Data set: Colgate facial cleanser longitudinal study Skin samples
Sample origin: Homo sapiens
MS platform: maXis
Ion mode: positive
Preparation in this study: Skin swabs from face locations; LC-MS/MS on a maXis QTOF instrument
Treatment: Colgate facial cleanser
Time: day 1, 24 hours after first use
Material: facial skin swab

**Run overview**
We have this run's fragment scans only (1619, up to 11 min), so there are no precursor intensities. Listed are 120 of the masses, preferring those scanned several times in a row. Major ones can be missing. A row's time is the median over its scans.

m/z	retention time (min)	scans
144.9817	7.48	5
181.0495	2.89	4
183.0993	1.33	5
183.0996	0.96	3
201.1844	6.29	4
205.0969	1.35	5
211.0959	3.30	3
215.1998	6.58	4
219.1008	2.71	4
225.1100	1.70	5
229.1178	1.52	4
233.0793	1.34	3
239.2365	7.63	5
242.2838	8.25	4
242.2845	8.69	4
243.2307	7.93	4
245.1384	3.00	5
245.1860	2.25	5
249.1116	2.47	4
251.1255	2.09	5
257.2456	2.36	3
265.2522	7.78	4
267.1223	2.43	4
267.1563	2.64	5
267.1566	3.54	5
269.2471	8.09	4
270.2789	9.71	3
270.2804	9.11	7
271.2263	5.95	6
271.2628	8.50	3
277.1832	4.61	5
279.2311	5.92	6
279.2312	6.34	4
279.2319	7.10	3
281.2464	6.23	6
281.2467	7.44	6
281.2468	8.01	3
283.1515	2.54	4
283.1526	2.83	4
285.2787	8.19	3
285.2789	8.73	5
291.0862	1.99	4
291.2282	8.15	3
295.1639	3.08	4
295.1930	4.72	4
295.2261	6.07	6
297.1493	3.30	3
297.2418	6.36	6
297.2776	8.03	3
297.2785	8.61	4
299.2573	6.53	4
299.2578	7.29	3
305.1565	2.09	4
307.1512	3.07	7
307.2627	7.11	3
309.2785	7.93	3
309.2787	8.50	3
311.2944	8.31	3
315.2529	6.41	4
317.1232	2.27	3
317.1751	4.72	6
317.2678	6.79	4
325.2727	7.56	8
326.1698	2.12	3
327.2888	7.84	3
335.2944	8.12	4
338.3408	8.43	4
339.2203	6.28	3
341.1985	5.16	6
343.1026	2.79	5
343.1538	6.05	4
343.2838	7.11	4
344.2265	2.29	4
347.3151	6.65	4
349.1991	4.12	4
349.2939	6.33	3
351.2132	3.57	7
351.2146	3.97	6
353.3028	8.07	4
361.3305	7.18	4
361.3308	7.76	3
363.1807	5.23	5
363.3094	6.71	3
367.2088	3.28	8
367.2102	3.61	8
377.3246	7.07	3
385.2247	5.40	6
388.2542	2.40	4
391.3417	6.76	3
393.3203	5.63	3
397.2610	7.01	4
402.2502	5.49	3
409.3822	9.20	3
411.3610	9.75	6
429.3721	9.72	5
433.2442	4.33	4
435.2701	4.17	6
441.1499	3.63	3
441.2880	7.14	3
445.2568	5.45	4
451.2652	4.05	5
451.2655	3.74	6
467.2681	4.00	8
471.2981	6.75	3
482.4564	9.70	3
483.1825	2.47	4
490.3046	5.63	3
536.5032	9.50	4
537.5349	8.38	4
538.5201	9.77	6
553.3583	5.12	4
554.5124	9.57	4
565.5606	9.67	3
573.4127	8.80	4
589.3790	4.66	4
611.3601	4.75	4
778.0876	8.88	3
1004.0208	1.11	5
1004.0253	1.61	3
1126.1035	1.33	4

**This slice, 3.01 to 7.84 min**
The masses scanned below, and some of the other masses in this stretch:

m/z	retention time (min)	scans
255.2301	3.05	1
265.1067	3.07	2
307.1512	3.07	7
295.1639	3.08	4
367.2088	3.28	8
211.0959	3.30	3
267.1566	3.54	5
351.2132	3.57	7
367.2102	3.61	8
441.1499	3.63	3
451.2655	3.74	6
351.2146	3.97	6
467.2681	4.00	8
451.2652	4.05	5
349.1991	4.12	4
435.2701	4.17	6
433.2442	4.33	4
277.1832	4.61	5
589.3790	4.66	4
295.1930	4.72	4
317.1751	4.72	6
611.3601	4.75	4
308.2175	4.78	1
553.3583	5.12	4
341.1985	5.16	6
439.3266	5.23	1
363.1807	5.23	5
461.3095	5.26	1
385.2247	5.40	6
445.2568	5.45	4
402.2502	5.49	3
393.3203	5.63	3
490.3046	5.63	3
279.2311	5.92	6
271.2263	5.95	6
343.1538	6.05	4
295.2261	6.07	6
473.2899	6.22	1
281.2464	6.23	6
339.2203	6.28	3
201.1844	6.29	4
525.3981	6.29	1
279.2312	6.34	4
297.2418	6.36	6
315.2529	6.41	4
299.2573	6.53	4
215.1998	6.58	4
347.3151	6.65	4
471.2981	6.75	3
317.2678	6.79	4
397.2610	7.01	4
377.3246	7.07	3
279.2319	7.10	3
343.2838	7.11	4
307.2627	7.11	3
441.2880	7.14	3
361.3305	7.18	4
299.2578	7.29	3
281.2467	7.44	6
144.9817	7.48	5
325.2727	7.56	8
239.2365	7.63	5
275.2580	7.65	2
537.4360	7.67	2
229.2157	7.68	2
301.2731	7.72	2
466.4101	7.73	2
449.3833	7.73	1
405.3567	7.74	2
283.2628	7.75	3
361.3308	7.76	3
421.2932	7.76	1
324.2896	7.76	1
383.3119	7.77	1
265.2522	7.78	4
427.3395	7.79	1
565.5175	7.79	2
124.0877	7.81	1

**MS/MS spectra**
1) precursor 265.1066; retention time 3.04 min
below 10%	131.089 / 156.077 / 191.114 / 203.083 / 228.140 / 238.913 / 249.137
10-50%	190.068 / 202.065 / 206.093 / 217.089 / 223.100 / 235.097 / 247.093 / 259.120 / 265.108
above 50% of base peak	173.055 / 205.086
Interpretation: Composition C14H17O5+; not identified further. This scan alone may not settle the call.

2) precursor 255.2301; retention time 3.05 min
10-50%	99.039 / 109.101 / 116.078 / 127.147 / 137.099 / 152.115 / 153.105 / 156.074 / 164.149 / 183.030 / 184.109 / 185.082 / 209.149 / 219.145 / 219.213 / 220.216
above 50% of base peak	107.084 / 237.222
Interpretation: Small ions: 127.147 C9H19+, 109.101 C8H13+.

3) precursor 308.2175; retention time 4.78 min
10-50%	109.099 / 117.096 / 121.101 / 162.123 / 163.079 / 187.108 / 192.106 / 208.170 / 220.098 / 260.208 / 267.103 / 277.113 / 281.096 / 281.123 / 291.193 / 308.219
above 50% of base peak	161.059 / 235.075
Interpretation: Precursor loses NH3 to 291.193. Small ions: 121.101 C9H13+.

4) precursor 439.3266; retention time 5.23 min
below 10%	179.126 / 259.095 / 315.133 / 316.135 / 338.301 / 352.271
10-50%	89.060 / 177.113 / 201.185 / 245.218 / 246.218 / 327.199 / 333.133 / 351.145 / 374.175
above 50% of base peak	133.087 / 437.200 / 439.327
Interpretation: Composition C22H47O8+; not identified further. This scan alone may not settle the call.

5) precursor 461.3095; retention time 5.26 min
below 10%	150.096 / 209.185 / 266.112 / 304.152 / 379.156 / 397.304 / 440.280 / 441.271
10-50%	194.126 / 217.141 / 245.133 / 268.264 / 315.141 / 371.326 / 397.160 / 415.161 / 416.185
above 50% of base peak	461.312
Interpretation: Best ion formula, uncertain: C24H45O8+. This ion alone may not settle the call. Some main peaks are unassigned, so the spectrum may be mixed.

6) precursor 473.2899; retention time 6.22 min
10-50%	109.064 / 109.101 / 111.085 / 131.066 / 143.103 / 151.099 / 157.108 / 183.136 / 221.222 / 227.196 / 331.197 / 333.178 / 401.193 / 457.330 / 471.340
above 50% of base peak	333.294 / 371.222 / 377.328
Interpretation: Small ions: 109.101 C8H13+.

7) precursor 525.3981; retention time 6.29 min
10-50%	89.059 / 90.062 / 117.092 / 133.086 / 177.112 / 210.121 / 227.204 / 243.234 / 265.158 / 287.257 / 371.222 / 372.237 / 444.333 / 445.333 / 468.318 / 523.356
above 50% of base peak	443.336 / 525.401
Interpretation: Best ion formula, uncertain: C27H57O9+.

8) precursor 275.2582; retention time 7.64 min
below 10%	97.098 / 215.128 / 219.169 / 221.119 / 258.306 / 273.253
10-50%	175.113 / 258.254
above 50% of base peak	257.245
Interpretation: Best ion formula, uncertain: C16H35O3+. Confidence 0.51.
Ranked candidates for C16H34O3 [M+H]+:
  6-(1-hydroxypentyl)undecane-5,7-diol, CCCCC(O)C(C(O)CCCC)C(O)CCCC, p=0.12
  something else, p=0.88
Peaks:
  257.245 C16H33O2+ loss of H2O

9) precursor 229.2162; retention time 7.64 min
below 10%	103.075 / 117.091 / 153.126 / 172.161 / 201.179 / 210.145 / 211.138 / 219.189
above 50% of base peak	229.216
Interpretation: C14H29O2+; most likely C14H28O2 as [M+H]+. No structure assigned.

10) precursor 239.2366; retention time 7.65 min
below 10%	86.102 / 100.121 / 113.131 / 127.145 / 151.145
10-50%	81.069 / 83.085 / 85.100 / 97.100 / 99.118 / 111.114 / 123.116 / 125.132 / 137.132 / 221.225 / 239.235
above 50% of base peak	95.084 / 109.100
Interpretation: Composition C16H31O+; not identified further. Confidence 1.00. Likely class: Fatty Acyls.
Peaks:
  239.235 C16H31O+ precursor
  221.225 C16H29+ loss of H2O
  137.132 C10H17+
  125.132 C9H17+
  123.116 C9H15+
  97.100 C7H13+
  95.084 C7H11+
  85.100 C6H13+
  83.085 C6H11+
  81.069 C6H9+

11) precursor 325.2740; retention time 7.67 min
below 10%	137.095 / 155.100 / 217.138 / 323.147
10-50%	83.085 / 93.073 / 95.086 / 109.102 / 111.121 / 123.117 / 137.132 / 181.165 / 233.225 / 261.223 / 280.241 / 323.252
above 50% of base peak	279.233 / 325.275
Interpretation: Composition C20H37O3+; not identified further. Confidence 0.94.
Peaks:
  325.275 C20H37O3+ precursor
  279.233 C18H31O2+ loss of C2H6O
  233.225 C17H29+ loss of C3H8O3
  137.132 C10H17+
  137.095 C9H13O+
  123.117 C9H15+
  109.102 C8H13+
  95.086 C7H11+
  83.085 C6H11+

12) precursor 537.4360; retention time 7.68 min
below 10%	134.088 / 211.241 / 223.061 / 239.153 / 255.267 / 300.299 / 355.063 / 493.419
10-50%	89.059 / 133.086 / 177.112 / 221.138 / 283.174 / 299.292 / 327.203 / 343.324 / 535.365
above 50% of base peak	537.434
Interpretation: C29H61O8+; most likely C29H60O8 as [M+H]+. No structure assigned. Confidence 0.94. Likely class: Organooxygen compounds.
Ranked candidates for C29H60O8 [M+H]+:
  CCCCCCCCCCCCCCCOCCOCCOCCOCCOCCOCCOCCO, p=0.29
  something else, p=0.71
Peaks:
  537.434 C29H61O8+ precursor
  327.203 C14H31O8+
  299.292 C19H39O2+
  283.174 C12H27O7+
  255.267 C17H35O+
  211.241 C15H31+

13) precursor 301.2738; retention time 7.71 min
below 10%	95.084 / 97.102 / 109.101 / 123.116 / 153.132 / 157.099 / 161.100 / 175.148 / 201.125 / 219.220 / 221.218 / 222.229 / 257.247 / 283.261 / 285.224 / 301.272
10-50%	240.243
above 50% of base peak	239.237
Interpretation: Best ion formula, uncertain: C18H37O3+. This scan alone may not settle the call. Confidence 0.85.
Ranked candidates for C18H36O3 [M+H]+:
  2-hydroxyoctadecanoate, CCCCCCCCCCCCCCCCC(O)C(=O)O, p=0.07
  4-[2-(2-hydroxyethoxy)ethyl]-2,2-dimethyldodecan-3-one, CCCCCCCCC(CCOCCO)C(=O)C(C)(C)C, p=0.03
  something else, p=0.90
Peaks:
  301.272 C18H37O3+ precursor
  257.247 C16H33O2+ loss of C2H4O
  239.237 C16H31O+ loss of C2H6O2
  123.116 C9H15+
  109.101 C8H13+

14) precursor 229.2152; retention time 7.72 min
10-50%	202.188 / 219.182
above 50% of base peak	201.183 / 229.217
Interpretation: C14H29O2+; most likely C14H28O2 as [M+H]+. No structure assigned. Confidence 0.94. Likely class: Fatty Acyls.
Ranked candidates for C14H28O2 [M+H]+:
  Ethyl dodecanoate, CCCCCCCCCCCC(=O)OCC, p=0.40
  Myristic acid, CCCCCCCCCCCCCC(=O)O, p=0.04
  something else, p=0.56
Peaks:
  229.217 C14H29O2+ precursor
  201.183 C12H25O2+ loss of C2H4

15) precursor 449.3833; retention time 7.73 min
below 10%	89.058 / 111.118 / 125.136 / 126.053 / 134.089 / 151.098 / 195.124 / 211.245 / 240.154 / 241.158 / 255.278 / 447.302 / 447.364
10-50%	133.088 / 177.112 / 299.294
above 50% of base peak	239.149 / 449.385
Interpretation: C25H53O6+; most likely C25H52O6 as [M+H]+. No structure assigned. This scan alone may not settle the call. Confidence 0.86.
Ranked candidates for C25H52O6 [M+H]+:
  CCCCCCCCCCCCCCCOCCOCCOCCOCCOCCO, p=0.31
  CCCCCCCCOCCOCCOCCOCCOCCOCCCCCCC, p=0.06
  CCCCCCCCCCOCCOCCOCCOCCOCCOCCCCC, p=0.05
  something else, p=0.58
Peaks:
  449.385 C25H53O6+ precursor
  299.294 C19H39O2+
  239.149 C10H23O6+
  195.124 C8H19O5+

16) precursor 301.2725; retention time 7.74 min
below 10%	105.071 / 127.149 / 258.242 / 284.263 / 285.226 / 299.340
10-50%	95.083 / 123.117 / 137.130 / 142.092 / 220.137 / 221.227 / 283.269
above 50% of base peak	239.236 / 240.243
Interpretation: C18H37O3+; most likely C18H36O3 as [M+H]+. No structure assigned. Confidence 0.93.
Peaks:
  239.236 C16H31O+ loss of C2H6O2
  221.227 C16H29+
  127.149 C9H19+
  123.117 C9H15+

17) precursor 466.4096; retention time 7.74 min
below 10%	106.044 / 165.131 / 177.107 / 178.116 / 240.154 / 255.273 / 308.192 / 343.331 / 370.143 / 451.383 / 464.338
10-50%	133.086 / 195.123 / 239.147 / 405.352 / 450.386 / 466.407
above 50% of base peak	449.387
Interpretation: Elutes with scan 15, and the two masses fit one molecule, C25H52O6, as [M+H]+ there and [M+NH4]+ here. That would make the ion C25H56NO6+.
Peaks:
  466.407 C25H56NO6+ precursor
  449.387 C25H53O6+ loss of NH3
  239.147 C10H23O6+
  195.123 C8H19O5+

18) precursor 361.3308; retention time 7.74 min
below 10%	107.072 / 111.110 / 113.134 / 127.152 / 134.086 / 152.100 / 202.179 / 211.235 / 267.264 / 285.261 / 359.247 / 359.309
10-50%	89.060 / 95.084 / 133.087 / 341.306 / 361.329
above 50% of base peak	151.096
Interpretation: C21H45O4+; most likely C21H44O4 as [M+H]+. No structure assigned. This scan alone may not settle the call. Confidence 0.90.
Ranked candidates for C21H44O4 [M+H]+:
  2-[2-(2-pentadecoxyethoxy)ethoxy]ethanol, CCCCCCCCCCCCCCCOCCOCCOCCO, p=0.31
  something else, p=0.69
Peaks:
  361.329 C21H45O4+ precursor
  151.096 C6H15O4+

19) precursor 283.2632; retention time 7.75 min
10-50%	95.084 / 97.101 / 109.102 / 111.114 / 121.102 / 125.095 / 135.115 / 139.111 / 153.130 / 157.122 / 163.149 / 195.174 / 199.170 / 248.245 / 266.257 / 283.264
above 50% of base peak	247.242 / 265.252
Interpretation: Composition C18H35O2+; not identified further. Confidence 1.00.
Peaks:
  283.264 C18H35O2+ precursor
  265.252 C18H33O+ loss of H2O
  247.242 C18H31+ loss of 2 H2O
  199.170 C12H23O2+ loss of C6H12
  195.174 C13H23O+ loss of C5H12O
  157.122 C9H17O2+
  139.111 C9H15O+
  125.095 C8H13O+
  121.102 C9H13+
  109.102 C8H13+
  97.101 C7H13+
  95.084 C7H11+

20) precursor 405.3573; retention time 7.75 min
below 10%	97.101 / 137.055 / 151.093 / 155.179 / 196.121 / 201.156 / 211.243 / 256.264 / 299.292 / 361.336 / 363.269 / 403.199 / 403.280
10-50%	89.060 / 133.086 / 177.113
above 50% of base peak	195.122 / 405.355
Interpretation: Tentatively 2-[2-[2-(2-pentadecoxyethoxy)ethoxy]ethoxy]ethanol, CCCCCCCCCCCCCCCOCCOCCOCCOCCO or a related isomer (C23H48O5, [M+H]+). Confidence 0.64. Likely class: Organooxygen compounds.
Peaks:
  405.355 C23H49O5+ precursor
  299.292 C19H39O2+
  195.122 C8H19O5+

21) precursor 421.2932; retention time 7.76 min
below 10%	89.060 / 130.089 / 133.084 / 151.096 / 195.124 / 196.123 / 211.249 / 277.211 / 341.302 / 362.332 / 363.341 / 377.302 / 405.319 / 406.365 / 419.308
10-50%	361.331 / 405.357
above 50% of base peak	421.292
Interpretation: Best ion formula, uncertain: C23H42NaO5+. This ion alone may not settle the call.

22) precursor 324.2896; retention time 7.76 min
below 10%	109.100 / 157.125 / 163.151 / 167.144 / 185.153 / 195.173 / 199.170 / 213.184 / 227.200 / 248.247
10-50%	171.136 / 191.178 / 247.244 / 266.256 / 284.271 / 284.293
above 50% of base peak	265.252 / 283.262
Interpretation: Best ion formula, uncertain: C20H38NO2+. Confidence 0.64.
Peaks:
  283.262 C18H35O2+ loss of C2H3N
  265.252 C18H33O+ loss of C2H5NO
  227.200 C14H27O2+ loss of C6H11N
  213.184 C13H25O2+
  199.170 C12H23O2+
  195.173 C13H23O+
  191.178 C14H23+
  185.153 C11H21O2+
  167.144 C11H19O+
  109.100 C8H13+

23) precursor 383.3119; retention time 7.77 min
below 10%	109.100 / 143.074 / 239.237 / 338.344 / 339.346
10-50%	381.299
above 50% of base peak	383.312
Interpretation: Appears at about the same time as scan 18, and together they fit one molecule, C21H44O4, as [M+H]+ there and [M+Na]+ here. Going by this scan only: Best ion formula, uncertain: C23H43O4+. This scan alone may not settle the call.

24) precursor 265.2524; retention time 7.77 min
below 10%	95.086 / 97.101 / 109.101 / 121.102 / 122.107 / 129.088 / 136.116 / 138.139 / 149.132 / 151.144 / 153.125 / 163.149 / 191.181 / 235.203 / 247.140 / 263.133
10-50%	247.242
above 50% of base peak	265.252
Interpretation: Composition C18H33O+; not identified further. Confidence 1.00.
Peaks:
  265.252 C18H33O+ precursor
  247.242 C18H31+ loss of H2O
  163.149 C12H19+
  149.132 C11H17+
  121.102 C9H13+
  109.101 C8H13+
  97.101 C7H13+
  95.086 C7H11+

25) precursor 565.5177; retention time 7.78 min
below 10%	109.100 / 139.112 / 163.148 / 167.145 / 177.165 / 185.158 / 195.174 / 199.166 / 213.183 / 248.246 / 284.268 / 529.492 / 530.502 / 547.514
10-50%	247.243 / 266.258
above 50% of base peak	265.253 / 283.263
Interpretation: Composition C36H69O4+; not identified further. Confidence 1.00. Likely class: Fatty Acyls.
Peaks:
  283.263 C18H35O2+
  265.253 C18H33O+
  247.243 C18H31+
  213.183 C13H25O2+
  163.148 C12H19+
  139.112 C9H15O+
  109.100 C8H13+

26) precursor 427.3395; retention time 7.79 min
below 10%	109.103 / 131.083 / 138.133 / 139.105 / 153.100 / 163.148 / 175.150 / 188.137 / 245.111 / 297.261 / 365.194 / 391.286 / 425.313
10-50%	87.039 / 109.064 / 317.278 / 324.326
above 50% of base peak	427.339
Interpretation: Elutes with scan 20, and together they fit one molecule, C23H48O5, as [M+H]+ there and [M+Na]+ here. The ion is then C23H48NaO5+.

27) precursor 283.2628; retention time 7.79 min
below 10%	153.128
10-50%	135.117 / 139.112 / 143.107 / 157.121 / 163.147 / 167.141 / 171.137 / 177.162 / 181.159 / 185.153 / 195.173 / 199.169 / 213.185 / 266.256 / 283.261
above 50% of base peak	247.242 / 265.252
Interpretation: Composition C18H35O2+; not identified further. Confidence 1.00.
Peaks:
  283.261 C18H35O2+ precursor
  265.252 C18H33O+ loss of H2O
  247.242 C18H31+ loss of 2 H2O
  213.185 C13H25O2+ loss of C5H10
  199.169 C12H23O2+ loss of C6H12
  195.173 C13H23O+ loss of C5H12O
  185.153 C11H21O2+ loss of C7H14
  181.159 C12H21O+
  171.137 C10H19O2+
  157.121 C9H17O2+
  153.128 C10H17O+
  143.107 C8H15O2+
  139.112 C9H15O+
  135.117 C10H15+

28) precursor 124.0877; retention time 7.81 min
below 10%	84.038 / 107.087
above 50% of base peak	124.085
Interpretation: Best ion formula, uncertain: C6H10N3+. This scan alone may not settle the call.

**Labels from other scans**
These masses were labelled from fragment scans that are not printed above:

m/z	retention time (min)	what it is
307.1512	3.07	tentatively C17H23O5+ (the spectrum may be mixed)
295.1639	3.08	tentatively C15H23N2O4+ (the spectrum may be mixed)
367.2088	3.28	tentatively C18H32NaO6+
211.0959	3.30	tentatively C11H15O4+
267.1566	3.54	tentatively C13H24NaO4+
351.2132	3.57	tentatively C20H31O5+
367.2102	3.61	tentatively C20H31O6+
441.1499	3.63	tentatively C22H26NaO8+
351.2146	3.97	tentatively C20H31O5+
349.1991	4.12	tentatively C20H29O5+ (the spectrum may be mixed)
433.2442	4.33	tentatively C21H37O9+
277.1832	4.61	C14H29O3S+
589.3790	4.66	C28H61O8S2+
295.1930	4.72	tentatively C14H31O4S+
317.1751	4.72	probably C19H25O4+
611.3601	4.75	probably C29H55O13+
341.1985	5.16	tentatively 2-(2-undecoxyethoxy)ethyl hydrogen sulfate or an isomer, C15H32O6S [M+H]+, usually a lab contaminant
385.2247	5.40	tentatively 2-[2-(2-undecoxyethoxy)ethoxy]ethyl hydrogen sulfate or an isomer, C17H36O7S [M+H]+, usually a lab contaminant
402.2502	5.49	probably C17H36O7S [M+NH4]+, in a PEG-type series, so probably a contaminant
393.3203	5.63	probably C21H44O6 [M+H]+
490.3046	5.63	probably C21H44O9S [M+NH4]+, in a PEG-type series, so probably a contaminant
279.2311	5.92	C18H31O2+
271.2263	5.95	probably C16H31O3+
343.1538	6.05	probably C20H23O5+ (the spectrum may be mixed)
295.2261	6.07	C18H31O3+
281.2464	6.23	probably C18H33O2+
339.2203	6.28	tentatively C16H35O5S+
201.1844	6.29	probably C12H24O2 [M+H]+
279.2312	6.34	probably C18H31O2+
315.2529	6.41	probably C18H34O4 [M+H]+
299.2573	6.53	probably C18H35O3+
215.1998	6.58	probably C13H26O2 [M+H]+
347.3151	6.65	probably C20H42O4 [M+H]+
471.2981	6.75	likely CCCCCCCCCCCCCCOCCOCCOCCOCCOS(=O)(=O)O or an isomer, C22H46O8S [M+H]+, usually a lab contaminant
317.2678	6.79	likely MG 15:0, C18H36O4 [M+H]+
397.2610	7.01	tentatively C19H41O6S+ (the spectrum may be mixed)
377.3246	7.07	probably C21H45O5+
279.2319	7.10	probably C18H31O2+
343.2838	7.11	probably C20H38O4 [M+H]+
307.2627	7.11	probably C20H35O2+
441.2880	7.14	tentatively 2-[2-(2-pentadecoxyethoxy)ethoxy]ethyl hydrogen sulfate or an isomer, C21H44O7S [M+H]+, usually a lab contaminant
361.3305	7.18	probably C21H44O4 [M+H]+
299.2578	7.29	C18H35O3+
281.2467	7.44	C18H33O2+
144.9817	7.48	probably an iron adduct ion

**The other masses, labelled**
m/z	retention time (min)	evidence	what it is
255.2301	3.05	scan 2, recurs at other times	unassigned (perhaps background, or a peak's tail)
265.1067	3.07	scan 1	probably C14H17O5+
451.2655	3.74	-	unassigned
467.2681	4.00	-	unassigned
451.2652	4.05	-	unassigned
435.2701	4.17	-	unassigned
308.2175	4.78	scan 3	unassigned
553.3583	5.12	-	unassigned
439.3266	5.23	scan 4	probably C22H47O8+
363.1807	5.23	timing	probably [M+Na]+ of the molecule that gives 341.1985 (tentatively 2-(2-undecoxyethoxy)ethyl hydrogen sulfate or an isomer), usually a lab contaminant
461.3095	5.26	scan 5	tentatively C24H45O8+ (the spectrum may be mixed)
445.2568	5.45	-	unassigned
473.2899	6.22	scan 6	unassigned
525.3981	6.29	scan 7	tentatively C27H57O9+
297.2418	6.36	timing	probably [M+H-H2O]+ of the molecule that gives 315.2529 (C18H34O4)
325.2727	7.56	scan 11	C20H37O3+
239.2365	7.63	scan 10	C16H31O+
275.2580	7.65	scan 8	tentatively C16H35O3+
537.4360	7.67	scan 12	probably C29H60O8 [M+H]+, in a PEG-type series, so probably a contaminant
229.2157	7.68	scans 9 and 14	probably C14H28O2 [M+H]+
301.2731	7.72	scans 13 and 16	probably C18H36O3 [M+H]+
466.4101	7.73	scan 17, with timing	probably [M+NH4]+ of the molecule that gives 449.3833 (C25H52O6), in a PEG-type series, so probably a contaminant
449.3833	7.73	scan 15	probably C25H52O6 [M+H]+, in a PEG-type series, so probably a contaminant
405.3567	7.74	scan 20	tentatively 2-[2-[2-(2-pentadecoxyethoxy)ethoxy]ethoxy]ethanol or an isomer, C23H48O5 [M+H]+, usually a lab contaminant
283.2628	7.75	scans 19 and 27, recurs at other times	C18H35O2+ (perhaps background, or a peak's tail)
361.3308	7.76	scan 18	probably C21H44O4 [M+H]+, in a PEG-type series, so probably a contaminant
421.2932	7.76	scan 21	tentatively C23H42NaO5+
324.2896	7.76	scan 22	tentatively C20H38NO2+
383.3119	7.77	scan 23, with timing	tentatively C23H43O4+, though it may just be [M+Na]+ of the molecule that gives 361.3308 (C21H44O4)
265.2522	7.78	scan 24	C18H33O+, in a PEG-type series, so probably a contaminant
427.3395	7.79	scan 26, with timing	probably [M+Na]+ of the molecule that gives 405.3567 (C23H48O5), usually a lab contaminant
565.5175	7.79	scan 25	C36H69O4+
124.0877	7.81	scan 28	tentatively C6H10N3+

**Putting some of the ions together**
- At 5.16 min, 2 masses probably come from one molecule, tentatively 2-(2-undecoxyethoxy)ethyl hydrogen sulfate or an isomer (C15H32O6S), usually a lab contaminant: 341.1985 [M+H]+ and 363.1807 [M+Na]+.
- At 6.41 min, 2 masses probably come from one molecule, C18H34O4: 315.2529 [M+H]+ and 297.2418 [M+H-H2O]+.
- At 7.73 min, 2 masses probably come from one molecule, C25H52O6, in a PEG-type series, so probably a contaminant: 449.3833 [M+H]+ and 466.4101 [M+NH4]+.
- At 7.74 min, 2 masses probably come from one molecule, tentatively 2-[2-[2-(2-pentadecoxyethoxy)ethoxy]ethoxy]ethanol or an isomer (C23H48O5), usually a lab contaminant: 405.3567 [M+H]+ and 427.3395 [M+Na]+.